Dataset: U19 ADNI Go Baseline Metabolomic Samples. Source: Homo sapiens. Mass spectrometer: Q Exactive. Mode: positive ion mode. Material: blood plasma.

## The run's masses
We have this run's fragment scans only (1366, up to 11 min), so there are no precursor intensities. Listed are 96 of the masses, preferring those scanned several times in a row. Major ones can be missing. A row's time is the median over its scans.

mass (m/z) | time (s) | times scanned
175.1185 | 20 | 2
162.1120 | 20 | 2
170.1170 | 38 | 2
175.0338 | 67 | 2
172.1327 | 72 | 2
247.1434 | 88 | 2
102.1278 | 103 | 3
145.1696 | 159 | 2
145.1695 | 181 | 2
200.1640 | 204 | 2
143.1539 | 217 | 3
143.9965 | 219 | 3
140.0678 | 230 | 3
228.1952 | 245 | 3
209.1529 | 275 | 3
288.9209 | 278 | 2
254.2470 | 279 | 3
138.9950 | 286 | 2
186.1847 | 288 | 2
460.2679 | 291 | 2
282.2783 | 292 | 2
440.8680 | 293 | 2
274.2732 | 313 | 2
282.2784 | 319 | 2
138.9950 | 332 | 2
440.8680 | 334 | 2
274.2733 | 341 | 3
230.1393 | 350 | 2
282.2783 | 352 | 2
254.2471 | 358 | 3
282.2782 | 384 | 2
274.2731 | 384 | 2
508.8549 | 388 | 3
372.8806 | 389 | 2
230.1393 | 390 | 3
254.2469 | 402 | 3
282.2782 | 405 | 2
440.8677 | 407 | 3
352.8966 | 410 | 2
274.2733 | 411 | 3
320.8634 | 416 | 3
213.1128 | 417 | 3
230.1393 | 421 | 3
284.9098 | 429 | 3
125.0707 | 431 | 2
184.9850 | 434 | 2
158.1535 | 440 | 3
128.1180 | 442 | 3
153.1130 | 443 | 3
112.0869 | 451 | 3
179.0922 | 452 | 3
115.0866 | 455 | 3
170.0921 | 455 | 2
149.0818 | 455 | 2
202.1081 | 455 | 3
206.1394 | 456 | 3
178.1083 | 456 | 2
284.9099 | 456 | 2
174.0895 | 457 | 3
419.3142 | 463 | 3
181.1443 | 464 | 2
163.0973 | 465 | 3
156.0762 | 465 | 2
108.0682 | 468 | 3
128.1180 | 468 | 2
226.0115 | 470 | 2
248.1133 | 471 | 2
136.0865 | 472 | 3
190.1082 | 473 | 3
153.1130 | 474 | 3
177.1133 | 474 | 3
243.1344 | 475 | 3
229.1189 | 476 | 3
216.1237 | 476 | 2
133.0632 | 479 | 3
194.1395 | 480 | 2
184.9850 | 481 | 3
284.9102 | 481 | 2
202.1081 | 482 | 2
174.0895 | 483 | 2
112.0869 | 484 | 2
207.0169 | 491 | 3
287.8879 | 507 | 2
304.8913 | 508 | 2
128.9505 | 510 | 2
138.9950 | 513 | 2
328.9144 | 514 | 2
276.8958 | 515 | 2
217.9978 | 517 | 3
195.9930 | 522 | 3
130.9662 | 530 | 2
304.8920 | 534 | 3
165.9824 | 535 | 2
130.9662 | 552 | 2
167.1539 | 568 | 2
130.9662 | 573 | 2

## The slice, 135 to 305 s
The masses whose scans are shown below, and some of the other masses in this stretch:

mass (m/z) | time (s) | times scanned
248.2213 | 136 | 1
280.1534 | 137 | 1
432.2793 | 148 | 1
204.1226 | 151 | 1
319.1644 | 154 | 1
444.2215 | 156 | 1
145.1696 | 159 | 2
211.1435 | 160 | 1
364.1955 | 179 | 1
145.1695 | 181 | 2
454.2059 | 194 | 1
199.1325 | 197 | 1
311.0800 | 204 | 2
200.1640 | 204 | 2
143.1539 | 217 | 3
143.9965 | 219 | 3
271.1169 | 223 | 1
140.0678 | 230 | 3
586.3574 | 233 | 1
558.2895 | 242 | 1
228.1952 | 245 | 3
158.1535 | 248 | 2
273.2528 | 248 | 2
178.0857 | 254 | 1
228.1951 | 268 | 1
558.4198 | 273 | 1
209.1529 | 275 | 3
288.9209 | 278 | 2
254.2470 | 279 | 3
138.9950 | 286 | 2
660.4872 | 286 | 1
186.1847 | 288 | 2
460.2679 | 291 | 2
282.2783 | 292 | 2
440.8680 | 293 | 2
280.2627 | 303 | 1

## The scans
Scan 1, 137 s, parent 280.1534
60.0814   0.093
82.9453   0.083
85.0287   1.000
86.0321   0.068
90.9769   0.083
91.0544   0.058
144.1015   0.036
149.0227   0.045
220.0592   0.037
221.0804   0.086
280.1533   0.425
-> Composition C15H22NO4+; not identified further. Estimated probability 1.00. Class: Fatty Acyls.
Peaks: 60.0814 C3H10N+; 85.0287 C4H5O2+ loss of C11H17NO2; 91.0544 C7H7+ loss of C8H15NO4; 149.0227 C8H5O3+ loss of C7H17NO; 221.0804 C12H13O4+ loss of C3H9N; 280.1533 precursor

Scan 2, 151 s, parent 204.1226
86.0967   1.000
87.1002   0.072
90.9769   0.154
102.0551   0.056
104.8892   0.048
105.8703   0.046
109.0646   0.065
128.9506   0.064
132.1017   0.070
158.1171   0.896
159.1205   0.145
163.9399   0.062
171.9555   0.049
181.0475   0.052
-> Composition C9H18NO4+; not identified further. Estimated probability 1.00. Class: Carboxylic acids and derivatives.
Peaks: 86.0967 C5H12N+ loss of C4H6O4; 102.0551 C4H8NO2+ loss of C5H10O2; 109.0646 C7H9O+; 132.1017 C6H14NO2+ loss of C3H4O2; 158.1171 C8H16NO2+ loss of CH2O2

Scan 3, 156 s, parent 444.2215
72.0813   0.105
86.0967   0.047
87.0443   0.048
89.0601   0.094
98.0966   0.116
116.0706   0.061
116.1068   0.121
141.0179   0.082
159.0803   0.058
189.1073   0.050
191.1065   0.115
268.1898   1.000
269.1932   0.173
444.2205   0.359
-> C21H34NO9+; most likely C21H33NO9 as [M+H]+. No structure assigned. Estimated probability 0.94.
Structure candidates for C21H33NO9 [M+H]+, most likely first: COCCc1ccc(OCC(CNC(C)C)OC2OC(C(=O)O)C(O)C(O)C2O)cc1 (in silico), p=22%; other, p=78%
Peaks: 72.0813 C4H10N+; 86.0967 C5H12N+; 87.0443 C4H7O2+; 89.0601 C4H9O2+; 98.0966 C6H12N+; 116.0706 C5H10NO2+; 116.1068 C6H14NO+; 141.0179 C6H5O4+; 159.0803 C11H11O+; 191.1065 C12H15O2+; 268.1898 C15H26NO3+ loss of C6H8O6; 444.2205 precursor

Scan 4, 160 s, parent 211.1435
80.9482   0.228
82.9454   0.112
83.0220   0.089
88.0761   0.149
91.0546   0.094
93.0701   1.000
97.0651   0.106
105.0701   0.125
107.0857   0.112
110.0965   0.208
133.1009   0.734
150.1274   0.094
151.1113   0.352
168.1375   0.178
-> Composition C11H19N2O2+; not identified further. Estimated probability 0.99.
Peaks: 88.0761 C4H10NO+ loss of C7H9NO; 91.0546 C7H7+ loss of C4H12N2O2; 93.0701 C7H9+ loss of C4H10N2O2; 97.0651 C6H9O+ loss of C5H10N2O; 105.0701 C8H9+ loss of C3H10N2O2; 107.0857 C8H11+ loss of C3H8N2O2; 110.0965 C7H12N+ loss of C4H7NO2; 133.1009 C10H13+ loss of CH6N2O2; 150.1274 C10H16N+ loss of CH3NO2; 151.1113 C10H15O+ loss of CH4N2O; 168.1375 C10H18NO+ loss of HNCO

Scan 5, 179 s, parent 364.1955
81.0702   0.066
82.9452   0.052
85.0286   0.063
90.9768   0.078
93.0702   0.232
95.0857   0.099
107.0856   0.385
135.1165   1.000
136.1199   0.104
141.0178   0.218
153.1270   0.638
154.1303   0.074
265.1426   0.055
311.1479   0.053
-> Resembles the [M+NH4]+ spectrum of 2-(hydroxymethyl)-6-[4-(hydroxymethyl)-1-propan-2-ylcyclohex-3-en-1-yl]oxyoxane-3,4,5-triol (CC(C)C1(OC2OC(CO)C(O)C(O)C2O)CC=C(CO)CC1, m/z 350.2173); the precursor differs by +O -H2. 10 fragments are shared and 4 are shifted. Formula C16H26O8, [M+NH4]+. The scaffold is a hypothesis.
Peaks: 81.0702 C6H9+; 85.0286 C4H5O2+; 93.0702 C7H9+; 95.0857 C7H11+; 107.0856 C8H11+; 135.1165 C10H15+; 141.0178 C6H5O4+; 153.1270 C10H17O+; 311.1479 C16H23O6+ loss of 2 H2O + NH3

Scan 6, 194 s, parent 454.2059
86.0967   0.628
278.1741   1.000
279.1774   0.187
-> C22H32NO9+; most likely C22H31NO9 as [M+H]+. No structure assigned. Estimated probability 0.98. Class: Organooxygen compounds.
Structure candidates for C22H31NO9 [M+H]+, most likely first: O=C(O)C1OC(Oc2cc(CCCCC(=O)N3CCCCC3)ccc2O)C(O)C(O)C1O (in silico), p=12%; O=C(O)C1OC(Oc2ccc(CCCCC(=O)N3CCCCC3)cc2O)C(O)C(O)C1O (in silico), p=10%; other, p=78%
Peaks: 86.0967 C5H12N+; 278.1741 C16H24NO3+ loss of C6H8O6

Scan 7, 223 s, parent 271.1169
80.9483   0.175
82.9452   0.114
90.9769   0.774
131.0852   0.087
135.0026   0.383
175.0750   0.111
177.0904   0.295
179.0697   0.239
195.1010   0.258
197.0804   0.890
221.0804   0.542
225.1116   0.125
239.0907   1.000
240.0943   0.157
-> C13H19O6+; most likely C13H18O6 as [M+H]+. No structure assigned. Estimated probability 0.98.
Peaks: 131.0852 C10H11+ loss of C3H8O6; 175.0750 C11H11O2+; 177.0904 C11H13O2+ loss of C2H6O4; 179.0697 C10H11O3+ loss of C3H8O3; 195.1010 C11H15O3+ loss of C2H4O3; 197.0804 C10H13O4+ loss of C3H6O2; 221.0804 C12H13O4+; 225.1116 C12H17O4+ loss of CH2O2; 239.0907 C12H15O5+ loss of CH4O

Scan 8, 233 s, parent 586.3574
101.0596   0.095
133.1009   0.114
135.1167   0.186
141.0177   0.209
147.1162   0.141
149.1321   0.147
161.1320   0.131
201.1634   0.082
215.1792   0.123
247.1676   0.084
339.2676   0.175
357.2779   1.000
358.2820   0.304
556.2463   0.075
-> C30H52NO10+; most likely C30H48O10 as [M+NH4]+. No structure assigned. Estimated probability 0.95. Class: Steroids and steroid derivatives.
Structure candidates for C30H48O10 [M+NH4]+, most likely first: CC(CCC(=O)O)C1CCC2C3C(O)CC4CC(OC5OC(C(=O)O)C(O)C(O)C5O)CCC4(C)C3CCC12C, p=14%; chenodeoxycholoyl-24-O-(beta-glucuronate), CC(CCC(=O)OC1OC(C(=O)O)C(O)C(O)C1O)C1CCC2C3C(O)CC4CC(O)CCC4(C)C3CCC12C, p=11%; hyodeoxycholate 6-O-(beta-glucuronate), CC(CCC(=O)O)C1CCC2C3CC(OC4OC(C(=O)O)C(O)C(O)C4O)C4CC(O)CCC4(C)C3CCC12C, p=6%; deoxycholic acid 3-glucuronide, CC(CCC(=O)O)C1CCC2C3CCC4CC(OC5OC(C(=O)O)C(O)C(O)C5O)CCC4(C)C3CC(O)C12C, p=5%; other, p=64%
Peaks: 101.0596 C5H9O2+; 133.1009 C10H13+; 135.1167 C10H15+; 141.0177 C6H5O4+; 147.1162 C11H15+; 149.1321 C11H17+; 161.1320 C12H17+; 201.1634 C15H21+; 215.1792 C16H23+; 357.2779 C24H37O2+

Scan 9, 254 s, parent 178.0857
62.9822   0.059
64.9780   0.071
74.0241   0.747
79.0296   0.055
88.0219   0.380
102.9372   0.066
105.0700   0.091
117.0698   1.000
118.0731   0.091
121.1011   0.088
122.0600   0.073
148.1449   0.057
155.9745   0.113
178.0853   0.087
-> C10H12NO2+; most likely C10H11NO2 as [M+H]+. No structure assigned. Estimated probability 0.91.
Peaks: 74.0241 C2H4NO2+ loss of C8H8; 105.0700 C8H9+ loss of C2H3NO2; 117.0698 C9H9+ loss of CH3NO2; 122.0600 C7H8NO+ loss of C3H4O; 178.0853 precursor

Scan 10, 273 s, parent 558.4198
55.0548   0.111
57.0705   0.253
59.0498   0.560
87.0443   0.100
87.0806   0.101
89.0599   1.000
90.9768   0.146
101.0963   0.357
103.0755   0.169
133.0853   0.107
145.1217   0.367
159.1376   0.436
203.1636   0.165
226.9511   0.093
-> C27H60NO10+; most likely C27H56O10 as [M+NH4]+. No structure assigned. Estimated probability 0.95. Class: Organooxygen compounds.
Peaks: 55.0548 C4H7+; 57.0705 C4H9+; 59.0498 C3H7O+; 87.0443 C4H7O2+; 87.0806 C5H11O+; 89.0599 C4H9O2+; 101.0963 C6H13O+; 103.0755 C5H11O2+; 133.0853 C6H13O3+; 145.1217 C8H17O2+; 159.1376 C9H19O2+; 203.1636 C11H23O3+

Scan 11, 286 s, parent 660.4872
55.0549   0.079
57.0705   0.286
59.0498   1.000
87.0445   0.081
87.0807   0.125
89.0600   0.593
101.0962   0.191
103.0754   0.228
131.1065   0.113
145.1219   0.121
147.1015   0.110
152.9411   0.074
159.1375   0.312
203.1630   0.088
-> C32H70NO12+; most likely C32H66O12 as [M+NH4]+. No structure assigned. Estimated probability 0.97. Class: Organooxygen compounds.
Peaks: 55.0549 C4H7+; 57.0705 C4H9+; 59.0498 C3H7O+; 87.0445 C4H7O2+; 87.0807 C5H11O+; 89.0600 C4H9O2+; 101.0962 C6H13O+; 103.0754 C5H11O2+; 131.1065 C7H15O2+; 145.1219 C8H17O2+; 147.1015 C7H15O3+; 159.1375 C9H19O2+; 203.1630 C11H23O3+

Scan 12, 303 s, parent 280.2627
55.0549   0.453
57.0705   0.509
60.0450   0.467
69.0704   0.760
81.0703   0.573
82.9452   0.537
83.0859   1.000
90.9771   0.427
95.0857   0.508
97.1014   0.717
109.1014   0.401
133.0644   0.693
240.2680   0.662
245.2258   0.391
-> Composition C18H34NO+; not identified further. Estimated probability 1.00.
Peaks: 55.0549 C4H7+; 57.0705 C4H9+; 60.0450 C2H6NO+; 69.0704 C5H9+; 81.0703 C6H9+ loss of C12H25NO; 83.0859 C6H11+ loss of C12H23NO; 95.0857 C7H11+ loss of C11H23NO; 97.1014 C7H13+ loss of C11H21NO; 109.1014 C8H13+ loss of C10H21NO; 245.2258 C18H29+ loss of H2O + NH3

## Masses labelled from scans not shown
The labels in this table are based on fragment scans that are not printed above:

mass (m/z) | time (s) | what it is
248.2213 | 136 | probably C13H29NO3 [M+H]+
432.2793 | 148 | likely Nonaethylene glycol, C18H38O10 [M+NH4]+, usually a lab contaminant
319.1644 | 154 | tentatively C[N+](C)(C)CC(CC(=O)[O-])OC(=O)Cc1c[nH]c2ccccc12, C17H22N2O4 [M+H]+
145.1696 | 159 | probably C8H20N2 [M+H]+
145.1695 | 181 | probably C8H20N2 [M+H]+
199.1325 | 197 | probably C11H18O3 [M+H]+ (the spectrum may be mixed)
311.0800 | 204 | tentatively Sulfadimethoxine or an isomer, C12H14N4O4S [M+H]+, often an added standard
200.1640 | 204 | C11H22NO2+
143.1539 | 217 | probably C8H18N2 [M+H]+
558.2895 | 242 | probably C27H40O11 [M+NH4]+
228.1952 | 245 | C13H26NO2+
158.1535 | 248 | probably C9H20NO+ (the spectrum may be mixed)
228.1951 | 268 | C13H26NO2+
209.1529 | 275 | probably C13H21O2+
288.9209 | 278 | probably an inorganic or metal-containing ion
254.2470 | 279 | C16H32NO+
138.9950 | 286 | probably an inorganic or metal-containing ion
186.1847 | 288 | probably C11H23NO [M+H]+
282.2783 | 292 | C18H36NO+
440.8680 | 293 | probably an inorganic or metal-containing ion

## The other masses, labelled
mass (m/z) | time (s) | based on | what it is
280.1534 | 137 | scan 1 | C15H22NO4+
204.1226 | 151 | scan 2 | C9H18NO4+
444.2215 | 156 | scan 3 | probably C21H33NO9 [M+H]+
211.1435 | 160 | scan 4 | C11H19N2O2+
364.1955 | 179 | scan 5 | probably C16H26O8 [M+NH4]+
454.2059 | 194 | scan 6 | probably C22H31NO9 [M+H]+
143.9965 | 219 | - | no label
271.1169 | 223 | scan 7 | probably C13H18O6 [M+H]+
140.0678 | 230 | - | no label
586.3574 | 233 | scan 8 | probably C30H48O10 [M+NH4]+
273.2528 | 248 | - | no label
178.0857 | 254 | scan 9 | probably C10H11NO2 [M+H]+
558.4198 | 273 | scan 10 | probably C27H56O10 [M+NH4]+
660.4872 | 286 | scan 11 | probably C32H66O12 [M+NH4]+
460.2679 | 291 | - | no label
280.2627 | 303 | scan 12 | C18H34NO+